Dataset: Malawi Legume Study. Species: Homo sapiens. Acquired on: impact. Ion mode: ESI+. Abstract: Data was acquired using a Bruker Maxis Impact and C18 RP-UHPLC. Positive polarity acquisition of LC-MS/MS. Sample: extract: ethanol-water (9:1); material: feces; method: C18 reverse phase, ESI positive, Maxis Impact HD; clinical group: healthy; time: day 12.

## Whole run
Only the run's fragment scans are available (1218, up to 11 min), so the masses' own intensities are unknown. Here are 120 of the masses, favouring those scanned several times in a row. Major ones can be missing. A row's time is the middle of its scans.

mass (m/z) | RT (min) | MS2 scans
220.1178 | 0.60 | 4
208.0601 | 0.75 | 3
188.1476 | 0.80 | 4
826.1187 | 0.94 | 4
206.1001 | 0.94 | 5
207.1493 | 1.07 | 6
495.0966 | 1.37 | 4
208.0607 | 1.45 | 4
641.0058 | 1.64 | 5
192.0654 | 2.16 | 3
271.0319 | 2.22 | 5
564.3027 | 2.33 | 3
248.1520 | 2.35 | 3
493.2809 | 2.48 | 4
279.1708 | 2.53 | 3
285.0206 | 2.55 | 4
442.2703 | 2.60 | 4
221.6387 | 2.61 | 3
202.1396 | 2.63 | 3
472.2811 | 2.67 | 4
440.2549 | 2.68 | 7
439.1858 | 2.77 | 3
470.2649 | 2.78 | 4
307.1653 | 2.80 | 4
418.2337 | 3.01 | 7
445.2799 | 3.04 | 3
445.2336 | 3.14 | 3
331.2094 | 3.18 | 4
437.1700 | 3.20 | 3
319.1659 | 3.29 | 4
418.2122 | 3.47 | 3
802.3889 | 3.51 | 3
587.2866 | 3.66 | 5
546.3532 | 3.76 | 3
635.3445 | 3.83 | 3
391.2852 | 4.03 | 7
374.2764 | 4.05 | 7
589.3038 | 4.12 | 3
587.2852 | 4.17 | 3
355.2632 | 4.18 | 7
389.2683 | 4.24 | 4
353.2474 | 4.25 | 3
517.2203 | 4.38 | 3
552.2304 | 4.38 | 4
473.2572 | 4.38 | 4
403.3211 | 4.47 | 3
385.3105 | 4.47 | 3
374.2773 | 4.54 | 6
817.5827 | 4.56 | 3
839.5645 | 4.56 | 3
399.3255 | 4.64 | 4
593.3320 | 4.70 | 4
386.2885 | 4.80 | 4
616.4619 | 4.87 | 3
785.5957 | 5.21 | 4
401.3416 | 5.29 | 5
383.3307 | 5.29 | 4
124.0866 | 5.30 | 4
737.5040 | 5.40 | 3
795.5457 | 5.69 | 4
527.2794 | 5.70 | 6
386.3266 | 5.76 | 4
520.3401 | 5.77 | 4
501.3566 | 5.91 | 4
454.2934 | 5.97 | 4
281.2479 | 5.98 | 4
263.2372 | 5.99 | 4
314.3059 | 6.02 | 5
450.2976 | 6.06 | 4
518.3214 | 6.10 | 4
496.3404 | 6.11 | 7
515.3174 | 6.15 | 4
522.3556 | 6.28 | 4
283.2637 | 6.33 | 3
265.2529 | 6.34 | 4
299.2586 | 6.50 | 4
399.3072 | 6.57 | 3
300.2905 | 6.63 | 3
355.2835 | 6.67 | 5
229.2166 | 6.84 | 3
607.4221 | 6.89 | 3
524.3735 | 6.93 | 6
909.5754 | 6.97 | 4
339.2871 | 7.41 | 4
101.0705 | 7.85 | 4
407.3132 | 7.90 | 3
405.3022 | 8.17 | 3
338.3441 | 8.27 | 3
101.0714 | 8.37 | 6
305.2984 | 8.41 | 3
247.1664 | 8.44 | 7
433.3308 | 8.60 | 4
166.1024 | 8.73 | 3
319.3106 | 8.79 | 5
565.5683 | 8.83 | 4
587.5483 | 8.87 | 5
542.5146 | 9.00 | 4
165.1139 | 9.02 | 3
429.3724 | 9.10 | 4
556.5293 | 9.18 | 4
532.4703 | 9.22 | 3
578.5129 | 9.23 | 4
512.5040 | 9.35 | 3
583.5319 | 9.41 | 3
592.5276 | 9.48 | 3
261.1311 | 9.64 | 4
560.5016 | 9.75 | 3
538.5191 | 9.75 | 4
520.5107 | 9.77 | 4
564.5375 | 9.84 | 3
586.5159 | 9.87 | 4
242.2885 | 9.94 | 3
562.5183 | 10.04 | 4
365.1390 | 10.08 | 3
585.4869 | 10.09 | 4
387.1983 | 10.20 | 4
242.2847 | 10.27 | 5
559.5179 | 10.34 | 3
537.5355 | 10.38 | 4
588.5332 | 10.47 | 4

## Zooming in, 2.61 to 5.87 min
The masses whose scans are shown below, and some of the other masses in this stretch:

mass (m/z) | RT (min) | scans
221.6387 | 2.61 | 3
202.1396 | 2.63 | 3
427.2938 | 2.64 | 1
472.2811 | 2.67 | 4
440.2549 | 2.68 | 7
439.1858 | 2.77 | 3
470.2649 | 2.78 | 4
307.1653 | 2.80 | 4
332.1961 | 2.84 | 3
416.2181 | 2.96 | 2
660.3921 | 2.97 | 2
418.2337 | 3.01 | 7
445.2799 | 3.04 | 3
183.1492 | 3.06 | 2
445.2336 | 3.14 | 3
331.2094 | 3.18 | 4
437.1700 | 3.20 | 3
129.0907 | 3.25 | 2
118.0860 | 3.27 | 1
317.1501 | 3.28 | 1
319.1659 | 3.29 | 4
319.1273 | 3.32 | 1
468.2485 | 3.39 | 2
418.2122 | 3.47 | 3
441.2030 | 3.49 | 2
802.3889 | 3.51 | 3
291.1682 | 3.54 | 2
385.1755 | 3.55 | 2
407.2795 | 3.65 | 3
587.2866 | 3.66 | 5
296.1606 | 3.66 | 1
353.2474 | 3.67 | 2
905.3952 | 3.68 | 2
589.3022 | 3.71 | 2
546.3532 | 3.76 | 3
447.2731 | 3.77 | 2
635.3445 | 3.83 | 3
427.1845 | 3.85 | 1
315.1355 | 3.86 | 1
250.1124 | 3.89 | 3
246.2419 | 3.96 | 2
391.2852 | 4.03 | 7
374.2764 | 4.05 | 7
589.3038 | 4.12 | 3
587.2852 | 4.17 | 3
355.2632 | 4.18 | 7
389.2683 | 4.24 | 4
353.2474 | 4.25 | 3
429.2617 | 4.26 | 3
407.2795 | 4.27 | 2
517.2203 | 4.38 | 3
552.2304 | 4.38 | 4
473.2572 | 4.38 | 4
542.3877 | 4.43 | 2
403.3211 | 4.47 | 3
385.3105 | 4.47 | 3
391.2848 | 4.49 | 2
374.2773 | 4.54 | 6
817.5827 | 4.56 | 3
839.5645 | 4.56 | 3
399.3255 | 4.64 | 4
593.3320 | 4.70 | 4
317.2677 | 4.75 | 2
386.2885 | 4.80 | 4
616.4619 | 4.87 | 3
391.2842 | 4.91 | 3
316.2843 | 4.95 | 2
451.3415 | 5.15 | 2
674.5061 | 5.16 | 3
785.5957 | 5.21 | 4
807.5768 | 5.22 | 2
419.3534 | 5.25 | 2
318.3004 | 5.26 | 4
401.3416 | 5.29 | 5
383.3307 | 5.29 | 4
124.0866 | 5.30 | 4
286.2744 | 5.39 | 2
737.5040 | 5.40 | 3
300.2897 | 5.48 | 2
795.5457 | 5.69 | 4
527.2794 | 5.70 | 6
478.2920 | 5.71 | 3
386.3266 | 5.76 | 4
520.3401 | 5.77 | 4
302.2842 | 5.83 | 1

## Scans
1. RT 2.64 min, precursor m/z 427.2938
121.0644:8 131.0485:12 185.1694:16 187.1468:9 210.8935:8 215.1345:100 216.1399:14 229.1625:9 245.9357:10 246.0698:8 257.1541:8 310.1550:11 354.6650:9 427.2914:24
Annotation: Ion formula probably C21H39N4O5+. A better scan would help confirm this. Some main peaks are unassigned, so the spectrum may be mixed.

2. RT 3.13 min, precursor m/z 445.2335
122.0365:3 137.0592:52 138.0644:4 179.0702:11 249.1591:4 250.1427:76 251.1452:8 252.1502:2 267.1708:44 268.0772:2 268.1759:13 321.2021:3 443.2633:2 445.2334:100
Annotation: [M+H]+ of C24H32N2O6; best candidate, uncertain: JBIR-94, COc1cc(CCC(=O)NCCCCNC(=O)CCc2ccc(O)c(OC)c2)ccc1O. (p = 0.65). Likely class: Phenols.
Annotated peaks: m/z 445.2334 C24H33N2O6+ (precursor); m/z 267.1708 C14H23N2O3+; m/z 250.1427 C14H20NO3+; m/z 249.1591 C14H21N2O2+; m/z 179.0702 C10H11O3+; m/z 137.0592 C8H9O2+
Ranked candidates for C24H32N2O6 [M+H]+: JBIR-94, COc1cc(CCC(=O)NCCCCNC(=O)CCc2ccc(O)c(OC)c2)ccc1O 65%; other 35%

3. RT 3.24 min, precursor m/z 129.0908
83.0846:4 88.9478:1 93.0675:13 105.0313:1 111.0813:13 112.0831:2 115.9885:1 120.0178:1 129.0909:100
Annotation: The ion is C7H13O2+. A better scan would help confirm this.

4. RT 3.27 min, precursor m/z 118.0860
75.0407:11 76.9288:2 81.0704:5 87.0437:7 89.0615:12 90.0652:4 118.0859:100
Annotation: Ion formula probably C5H12NO2+. A better scan would help confirm this.

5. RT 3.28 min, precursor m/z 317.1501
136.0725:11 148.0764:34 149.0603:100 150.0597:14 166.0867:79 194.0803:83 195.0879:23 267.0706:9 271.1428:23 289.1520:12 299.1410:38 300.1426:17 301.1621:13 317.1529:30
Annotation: The ion is C17H21N2O4+. A better scan would help confirm this. (p = 0.96).
Annotated peaks: m/z 271.1428 C16H19N2O2+ (loss of CH2O2); m/z 195.0879 C10H13NO3+•; m/z 194.0803 C10H12NO3+; m/z 166.0867 C9H12NO2+; m/z 149.0603 C9H9O2+

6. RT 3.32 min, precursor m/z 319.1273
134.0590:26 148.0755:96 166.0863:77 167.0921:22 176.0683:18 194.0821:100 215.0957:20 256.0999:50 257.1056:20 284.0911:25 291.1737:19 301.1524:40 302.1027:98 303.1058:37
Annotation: Ion formula probably C16H19N2O5+. A better scan would help confirm this. (p = 0.75).
Annotated peaks: m/z 302.1027 C16H16NO5+ (loss of NH3); m/z 284.0911 C16H14NO4+ (loss of H2O + NH3); m/z 166.0863 C9H12NO2+; m/z 148.0755 C9H10NO+; m/z 134.0590 C8H8NO+

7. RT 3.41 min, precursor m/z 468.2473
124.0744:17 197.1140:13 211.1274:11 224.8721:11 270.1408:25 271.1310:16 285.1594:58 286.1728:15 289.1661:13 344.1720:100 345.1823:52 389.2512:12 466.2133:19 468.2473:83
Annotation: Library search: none. Formula: undetermined.

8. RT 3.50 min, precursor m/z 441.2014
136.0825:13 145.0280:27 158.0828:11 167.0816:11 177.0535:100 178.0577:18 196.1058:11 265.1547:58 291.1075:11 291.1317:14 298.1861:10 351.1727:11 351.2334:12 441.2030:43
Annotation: [M+H]+ of C24H28N2O6; probably Diferuloyl putrescine, COc1cc(C=CC(=O)NCCCCNC(=O)C=Cc2ccc(O)c(OC)c2)ccc1O or a near isomer. (p = 0.74). Likely class: Cinnamic acids and derivatives.
Annotated peaks: m/z 441.2030 C24H29N2O6+ (precursor); m/z 291.1317 C15H19N2O4+; m/z 265.1547 C14H21N2O3+; m/z 177.0535 C10H9O3+; m/z 167.0816 C8H11N2O2+; m/z 158.0828 C10H10N2+•; m/z 145.0280 C9H5O2+
Ranked candidates for C24H28N2O6 [M+H]+: Diferuloyl putrescine, COc1cc(C=CC(=O)NCCCCNC(=O)C=Cc2ccc(O)c(OC)c2)ccc1O 45%; COc1ccc(C=CC(=O)NCCCCNC(=O)C=Cc2ccc(OC)c(O)c2)cc1O 8%; other 47%

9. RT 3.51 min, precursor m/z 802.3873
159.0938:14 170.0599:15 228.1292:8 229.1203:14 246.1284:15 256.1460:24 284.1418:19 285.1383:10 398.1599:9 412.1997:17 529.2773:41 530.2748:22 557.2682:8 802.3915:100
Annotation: C40H52N9O9+; most likely C40H51N9O9 as [M+H]+. No structure assigned. (p = 0.86). Likely class: Carboxylic acids and derivatives. A better scan would help confirm this.
Annotated peaks: m/z 802.3915 C40H52N9O9+ (precursor); m/z 246.1284 C18H16N+; m/z 228.1292 C5H18N5O5+; m/z 170.0599 C11H8NO+
Ranked candidates for C40H51N9O9 [M+H]+: CC(C)C(NC(=O)C(CCC(N)=O)NC(=O)C(Cc1c[nH]c2ccccc12)NC(=O)C1CCCN1C(=O)C(Cc1c[nH]c2ccccc12)NC(=O)C(N)CO)C(=O)O (in silico) 14%; other 86%

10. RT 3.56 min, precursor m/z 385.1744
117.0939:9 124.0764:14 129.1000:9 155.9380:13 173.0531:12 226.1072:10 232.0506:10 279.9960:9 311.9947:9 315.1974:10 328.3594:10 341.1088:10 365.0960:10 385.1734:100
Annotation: Ion formula probably C21H25N2O5+. A better scan would help confirm this.

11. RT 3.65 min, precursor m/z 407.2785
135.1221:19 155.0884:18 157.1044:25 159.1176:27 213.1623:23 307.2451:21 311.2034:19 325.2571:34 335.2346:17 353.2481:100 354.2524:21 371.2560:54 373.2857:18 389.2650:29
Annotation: C24H39O5+; most likely C24H38O5 as [M+H]+. No structure assigned.

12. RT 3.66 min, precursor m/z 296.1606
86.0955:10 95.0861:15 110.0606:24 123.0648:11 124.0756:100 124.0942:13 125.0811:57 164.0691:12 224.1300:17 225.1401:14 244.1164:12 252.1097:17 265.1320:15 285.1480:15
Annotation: Ion formula probably C14H22N3O4+. (p = 0.64).
Annotated peaks: m/z 252.1097 C12H16N2O4+•; m/z 124.0756 C7H10NO+; m/z 123.0648 C4H11O4+; m/z 110.0606 C6H8NO+; m/z 95.0861 C7H11+; m/z 86.0955 C5H12N+

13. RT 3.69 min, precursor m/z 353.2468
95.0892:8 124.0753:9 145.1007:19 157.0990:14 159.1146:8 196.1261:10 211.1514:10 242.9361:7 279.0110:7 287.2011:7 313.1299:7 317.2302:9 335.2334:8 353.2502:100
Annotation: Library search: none. Formula: undetermined. By mass alone: 145.1007 C11H13+.

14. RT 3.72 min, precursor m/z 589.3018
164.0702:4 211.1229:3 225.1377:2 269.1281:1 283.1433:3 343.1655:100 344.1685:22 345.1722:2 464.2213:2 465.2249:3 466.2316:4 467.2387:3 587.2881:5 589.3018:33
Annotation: [M+H]+ of C33H40N4O6; best candidate, uncertain: C=CC1=C(C)C(CC2=NC(=Cc3[nH]c(CC4NC(=O)C(C)=C4CC)c(C)c3CCC(=O)O)C(CCC(=O)O)=C2C)NC1=O. (p = 0.59). Likely class: Tetrapyrroles and derivatives.
Annotated peaks: m/z 589.3018 C33H41N4O6+ (precursor); m/z 343.1655 C19H23N2O4+
Ranked candidates for C33H40N4O6 [M+H]+: C=CC1=C(C)C(CC2=NC(=Cc3[nH]c(CC4NC(=O)C(C)=C4CC)c(C)c3CCC(=O)O)C(CCC(=O)O)=C2C)NC1=O 59%; other 41%

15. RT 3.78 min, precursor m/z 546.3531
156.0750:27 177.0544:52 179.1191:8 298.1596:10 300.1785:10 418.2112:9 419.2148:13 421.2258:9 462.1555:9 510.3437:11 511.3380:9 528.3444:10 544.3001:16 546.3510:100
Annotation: Ion formula probably C30H48N3O6+. A better scan would help confirm this.

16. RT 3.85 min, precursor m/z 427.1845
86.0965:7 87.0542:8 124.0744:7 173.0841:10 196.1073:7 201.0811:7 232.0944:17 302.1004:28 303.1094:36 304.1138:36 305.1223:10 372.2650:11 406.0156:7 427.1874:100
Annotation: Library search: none. Formula: undetermined. By mass alone: 86.0965 C5H12N+. Possible markers: 86.0965 (leucine or isoleucine immonium).

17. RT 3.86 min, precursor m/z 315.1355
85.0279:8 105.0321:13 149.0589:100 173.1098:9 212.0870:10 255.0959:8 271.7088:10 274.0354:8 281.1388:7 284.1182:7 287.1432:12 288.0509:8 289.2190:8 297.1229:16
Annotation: C17H19N2O4+; most likely C17H18N2O4 as [M+H]+. No structure assigned. A better scan would help confirm this. (p = 0.85).
Annotated peaks: m/z 297.1229 C17H17N2O3+ (loss of H2O); m/z 149.0589 C9H9O2+; m/z 85.0279 C4H5O2+

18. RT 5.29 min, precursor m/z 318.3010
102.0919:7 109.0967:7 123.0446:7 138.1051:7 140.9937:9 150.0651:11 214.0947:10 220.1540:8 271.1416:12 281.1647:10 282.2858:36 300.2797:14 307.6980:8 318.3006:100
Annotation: Ion formula probably C18H40NO3+.

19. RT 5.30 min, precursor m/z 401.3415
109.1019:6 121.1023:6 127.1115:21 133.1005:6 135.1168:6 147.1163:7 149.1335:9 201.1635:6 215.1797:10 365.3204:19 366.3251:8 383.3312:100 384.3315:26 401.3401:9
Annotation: Tentatively 24-oxocholesterol (LMST01010133), CC(C)C(=O)CCC(C)C1CCC2C3CC=C4CC(O)CCC4(C)C3CCC12C or a related isomer (C27H44O2, [M+H]+). (p = 0.58). Likely class: Steroids and steroid derivatives.
Annotated peaks: m/z 401.3401 C27H45O2+ (precursor); m/z 383.3312 C27H43O+ (loss of H2O); m/z 365.3204 C27H41+ (loss of 2 H2O); m/z 215.1797 C16H23+; m/z 201.1635 C15H21+; m/z 147.1163 C11H15+; m/z 135.1168 C10H15+; m/z 133.1005 C10H13+; m/z 127.1115 C8H15O+; m/z 109.1019 C8H13+
Ranked candidates for C27H44O2 [M+H]+: 24-oxocholesterol (LMST01010133), CC(C)C(=O)CCC(C)C1CCC2C3CC=C4CC(O)CCC4(C)C3CCC12C 13%; other 87%

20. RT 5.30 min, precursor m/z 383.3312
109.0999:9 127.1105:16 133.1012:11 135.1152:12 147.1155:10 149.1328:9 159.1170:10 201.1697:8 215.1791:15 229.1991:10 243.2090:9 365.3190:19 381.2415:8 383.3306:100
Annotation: Elutes with scan 19, and the two masses fit one molecule, C27H44O2, as [M+H]+ there and [M+H-H2O]+ here. So this ion is probably C27H43O+.

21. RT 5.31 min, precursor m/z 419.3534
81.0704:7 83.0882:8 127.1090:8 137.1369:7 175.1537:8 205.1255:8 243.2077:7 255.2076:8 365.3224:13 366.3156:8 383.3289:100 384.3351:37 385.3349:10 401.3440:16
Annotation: C27H47O3+; most likely C27H46O3 as [M+H]+. No structure assigned. (p = 0.77).
Annotated peaks: m/z 383.3289 C27H43O+ (loss of 2 H2O); m/z 81.0704 C6H9+

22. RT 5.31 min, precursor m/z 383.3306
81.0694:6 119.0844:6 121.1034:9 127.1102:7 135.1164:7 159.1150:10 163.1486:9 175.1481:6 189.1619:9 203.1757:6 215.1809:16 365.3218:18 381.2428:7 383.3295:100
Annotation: Comes out with scan 19, and together they fit one molecule, C27H44O2, as [M+H]+ there and [M+H-H2O]+ here. So this ion is probably C27H43O+.

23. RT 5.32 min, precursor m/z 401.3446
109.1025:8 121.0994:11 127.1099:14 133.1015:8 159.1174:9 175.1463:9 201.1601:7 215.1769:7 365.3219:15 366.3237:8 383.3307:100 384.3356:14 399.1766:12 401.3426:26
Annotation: Appears at about the same time as scan 21, and the two masses fit one molecule, C27H46O3, as [M+H]+ there and [M+H-H2O]+ here. From this scan alone: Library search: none. Formula: undetermined. Losses from the precursor: 2 H2O to 365.3219. By mass alone: 133.1015 C10H13+.

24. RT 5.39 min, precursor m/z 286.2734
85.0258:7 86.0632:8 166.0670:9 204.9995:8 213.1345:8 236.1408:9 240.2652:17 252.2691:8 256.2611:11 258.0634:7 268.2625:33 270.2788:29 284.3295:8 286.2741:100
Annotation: The ion is C17H36NO2+.

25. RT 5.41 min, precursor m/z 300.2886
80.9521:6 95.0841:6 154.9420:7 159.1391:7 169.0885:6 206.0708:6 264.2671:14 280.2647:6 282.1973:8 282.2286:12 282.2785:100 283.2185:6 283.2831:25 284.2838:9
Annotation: C18H38NO2+; most likely C18H37NO2 as [M+H]+. No structure assigned. (p = 0.74).
Annotated peaks: m/z 282.2785 C18H36NO+ (loss of H2O); m/z 264.2671 C18H34N+ (loss of 2 H2O)

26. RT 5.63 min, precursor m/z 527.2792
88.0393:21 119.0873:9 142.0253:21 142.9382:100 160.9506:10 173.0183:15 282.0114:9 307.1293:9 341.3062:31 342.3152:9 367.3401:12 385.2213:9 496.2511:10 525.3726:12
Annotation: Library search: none. Formula: undetermined. By mass alone: 88.0393 C3H6NO2+.

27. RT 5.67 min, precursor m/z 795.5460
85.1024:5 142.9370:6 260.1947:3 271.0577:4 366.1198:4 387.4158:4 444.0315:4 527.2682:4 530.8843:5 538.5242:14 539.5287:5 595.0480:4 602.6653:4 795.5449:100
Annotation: Ion formula probably C39H80NaO14+. This ion alone may not settle the call.

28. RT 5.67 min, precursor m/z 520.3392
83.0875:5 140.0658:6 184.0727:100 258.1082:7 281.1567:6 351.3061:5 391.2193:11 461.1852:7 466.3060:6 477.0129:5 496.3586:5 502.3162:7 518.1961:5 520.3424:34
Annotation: A weak lead: LPC 18:2, C26H50NO7P, [M+H]+. (p = 0.58).
Annotated peaks: m/z 520.3424 C26H51NO7P+ (precursor); m/z 466.3060 C26H45NO4P+ (loss of 3 H2O); m/z 258.1082 C8H21NO6P+; m/z 184.0727 C5H15NO4P+

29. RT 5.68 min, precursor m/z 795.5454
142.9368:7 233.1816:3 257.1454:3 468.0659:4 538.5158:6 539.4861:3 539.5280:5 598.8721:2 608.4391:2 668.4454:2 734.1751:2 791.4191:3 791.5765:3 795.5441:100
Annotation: Ion formula probably C39H80NaO14+. This ion alone may not settle the call.

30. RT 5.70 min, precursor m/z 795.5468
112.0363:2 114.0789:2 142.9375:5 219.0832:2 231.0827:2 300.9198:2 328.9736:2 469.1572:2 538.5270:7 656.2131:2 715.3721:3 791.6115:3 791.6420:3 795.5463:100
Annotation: Ion formula probably C39H80NaO14+. This ion alone may not settle the call.

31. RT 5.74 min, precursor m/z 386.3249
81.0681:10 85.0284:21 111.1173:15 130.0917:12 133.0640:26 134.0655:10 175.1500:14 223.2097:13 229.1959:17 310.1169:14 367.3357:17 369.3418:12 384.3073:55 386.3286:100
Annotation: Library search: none. Formula: undetermined. By mass alone: 111.1173 C8H15+, 85.0284 C4H5O2+.

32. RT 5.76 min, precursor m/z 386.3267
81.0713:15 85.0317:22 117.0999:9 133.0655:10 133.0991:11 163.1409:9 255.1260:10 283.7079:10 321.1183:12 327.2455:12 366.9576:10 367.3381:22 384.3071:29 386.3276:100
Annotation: The ion is C22H44NO4+. A better scan would help confirm this.

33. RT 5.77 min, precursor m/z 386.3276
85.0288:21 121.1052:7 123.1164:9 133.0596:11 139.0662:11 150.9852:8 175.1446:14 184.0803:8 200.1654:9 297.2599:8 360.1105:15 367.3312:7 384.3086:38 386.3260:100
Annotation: Ion formula probably C22H44NO4+.

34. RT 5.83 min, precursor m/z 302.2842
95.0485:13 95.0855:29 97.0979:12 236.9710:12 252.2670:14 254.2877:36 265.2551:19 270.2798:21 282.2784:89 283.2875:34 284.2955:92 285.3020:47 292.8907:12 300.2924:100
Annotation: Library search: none. Formula: undetermined. Losses from the precursor: HF to 282.2784. By mass alone: 95.0855 C7H11+.

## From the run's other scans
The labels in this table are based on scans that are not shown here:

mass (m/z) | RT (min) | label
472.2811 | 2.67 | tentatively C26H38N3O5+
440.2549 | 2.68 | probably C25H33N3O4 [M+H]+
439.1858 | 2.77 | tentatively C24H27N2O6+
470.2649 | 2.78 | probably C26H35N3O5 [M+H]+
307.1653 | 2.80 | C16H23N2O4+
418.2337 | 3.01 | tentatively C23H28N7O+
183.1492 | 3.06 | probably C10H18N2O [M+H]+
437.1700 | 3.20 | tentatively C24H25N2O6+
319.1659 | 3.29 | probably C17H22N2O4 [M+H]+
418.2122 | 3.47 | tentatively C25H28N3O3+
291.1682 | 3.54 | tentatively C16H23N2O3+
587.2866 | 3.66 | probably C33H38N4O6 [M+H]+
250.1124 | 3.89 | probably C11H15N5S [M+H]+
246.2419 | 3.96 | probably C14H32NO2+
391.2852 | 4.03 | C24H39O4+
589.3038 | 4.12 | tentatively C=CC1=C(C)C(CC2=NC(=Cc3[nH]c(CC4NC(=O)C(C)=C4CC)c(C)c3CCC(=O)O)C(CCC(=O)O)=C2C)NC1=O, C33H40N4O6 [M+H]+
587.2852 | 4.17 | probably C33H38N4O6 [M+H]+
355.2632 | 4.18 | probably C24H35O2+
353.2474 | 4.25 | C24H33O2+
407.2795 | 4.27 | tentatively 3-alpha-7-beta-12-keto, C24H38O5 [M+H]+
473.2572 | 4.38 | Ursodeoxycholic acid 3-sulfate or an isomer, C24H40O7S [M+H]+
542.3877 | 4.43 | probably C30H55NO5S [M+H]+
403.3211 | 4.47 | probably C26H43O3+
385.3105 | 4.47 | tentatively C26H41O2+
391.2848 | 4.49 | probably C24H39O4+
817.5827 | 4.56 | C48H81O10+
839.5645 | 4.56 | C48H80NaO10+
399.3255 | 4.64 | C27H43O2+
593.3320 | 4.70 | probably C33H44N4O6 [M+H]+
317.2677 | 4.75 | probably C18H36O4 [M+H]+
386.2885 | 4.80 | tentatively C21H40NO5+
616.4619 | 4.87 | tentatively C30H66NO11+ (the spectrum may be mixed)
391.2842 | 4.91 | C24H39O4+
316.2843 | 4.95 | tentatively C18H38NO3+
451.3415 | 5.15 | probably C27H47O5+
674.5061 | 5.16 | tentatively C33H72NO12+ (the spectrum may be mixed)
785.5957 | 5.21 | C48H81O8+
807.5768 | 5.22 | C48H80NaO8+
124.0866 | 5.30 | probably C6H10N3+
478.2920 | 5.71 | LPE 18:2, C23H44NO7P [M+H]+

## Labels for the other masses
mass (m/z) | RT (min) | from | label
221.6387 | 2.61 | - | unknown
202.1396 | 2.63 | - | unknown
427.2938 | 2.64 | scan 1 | tentatively C21H39N4O5+ (the spectrum may be mixed)
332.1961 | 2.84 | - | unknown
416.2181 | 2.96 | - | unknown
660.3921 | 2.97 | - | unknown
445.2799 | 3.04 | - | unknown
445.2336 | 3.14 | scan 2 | tentatively JBIR-94, C24H32N2O6 [M+H]+
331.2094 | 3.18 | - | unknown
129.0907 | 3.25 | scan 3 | probably C7H13O2+
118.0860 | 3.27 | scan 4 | tentatively C5H12NO2+
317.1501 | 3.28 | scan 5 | probably C17H21N2O4+
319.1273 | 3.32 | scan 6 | tentatively C16H19N2O5+
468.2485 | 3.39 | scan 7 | unknown
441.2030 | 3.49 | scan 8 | likely Diferuloyl putrescine or an isomer, C24H28N2O6 [M+H]+
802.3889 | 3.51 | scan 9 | probably C40H51N9O9 [M+H]+
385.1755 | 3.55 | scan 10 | tentatively C21H25N2O5+
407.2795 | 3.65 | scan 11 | probably C24H38O5 [M+H]+
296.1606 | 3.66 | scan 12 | tentatively C14H22N3O4+
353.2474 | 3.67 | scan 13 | unknown
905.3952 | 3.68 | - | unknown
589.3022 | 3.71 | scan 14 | tentatively C=CC1=C(C)C(CC2=NC(=Cc3[nH]c(CC4NC(=O)C(C)=C4CC)c(C)c3CCC(=O)O)C(CCC(=O)O)=C2C)NC1=O, C33H40N4O6 [M+H]+
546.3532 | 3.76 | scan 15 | tentatively C30H48N3O6+
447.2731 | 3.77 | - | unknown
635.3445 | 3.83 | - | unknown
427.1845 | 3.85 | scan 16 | unknown
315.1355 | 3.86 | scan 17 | probably C17H18N2O4 [M+H]+
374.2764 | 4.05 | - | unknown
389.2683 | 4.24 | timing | probably [M+H-H2O]+ of the molecule that gives 407.2795 (tentatively 3-alpha-7-beta-12-keto)
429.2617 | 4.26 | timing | probably [M+Na]+ of the molecule that gives 407.2795 (tentatively 3-alpha-7-beta-12-keto)
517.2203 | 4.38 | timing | probably [M+2Na-H]+ of the molecule that gives 473.2572 (Ursodeoxycholic acid 3-sulfate or an isomer)
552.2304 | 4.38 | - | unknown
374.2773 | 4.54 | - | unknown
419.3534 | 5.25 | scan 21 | probably C27H46O3 [M+H]+
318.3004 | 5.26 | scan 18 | tentatively C18H40NO3+
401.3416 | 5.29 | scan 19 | tentatively 24-oxocholesterol (LMST01010133) or an isomer, C27H44O2 [M+H]+
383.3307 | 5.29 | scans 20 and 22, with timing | probably [M+H-H2O]+ of the molecule that gives 401.3416 (tentatively 24-oxocholesterol (LMST01010133) or an isomer)
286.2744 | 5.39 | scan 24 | probably C17H36NO2+
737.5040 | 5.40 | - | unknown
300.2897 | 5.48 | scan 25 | probably C18H37NO2 [M+H]+
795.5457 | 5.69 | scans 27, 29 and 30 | tentatively C39H80NaO14+
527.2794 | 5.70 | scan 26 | unknown
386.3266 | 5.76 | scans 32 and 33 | probably C22H44NO4+
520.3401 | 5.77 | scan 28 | tentatively LPC 18:2, C26H50NO7P [M+H]+
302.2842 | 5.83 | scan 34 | unknown

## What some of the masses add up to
- At 4.27 min, 3 masses probably come from one molecule, tentatively 3-alpha-7-beta-12-keto (C24H38O5): 407.2795 [M+H]+, 429.2617 [M+Na]+ and 389.2683 [M+H-H2O]+.
- At 4.38 min, 2 masses probably come from one molecule, Ursodeoxycholic acid 3-sulfate or an isomer (C24H40O7S): 473.2572 [M+H]+ and 517.2203 [M+2Na-H]+.
- At 5.29 min, 2 masses probably come from one molecule, tentatively 24-oxocholesterol (LMST01010133) or an isomer (C27H44O2): 401.3416 [M+H]+ and 383.3307 [M+H-H2O]+.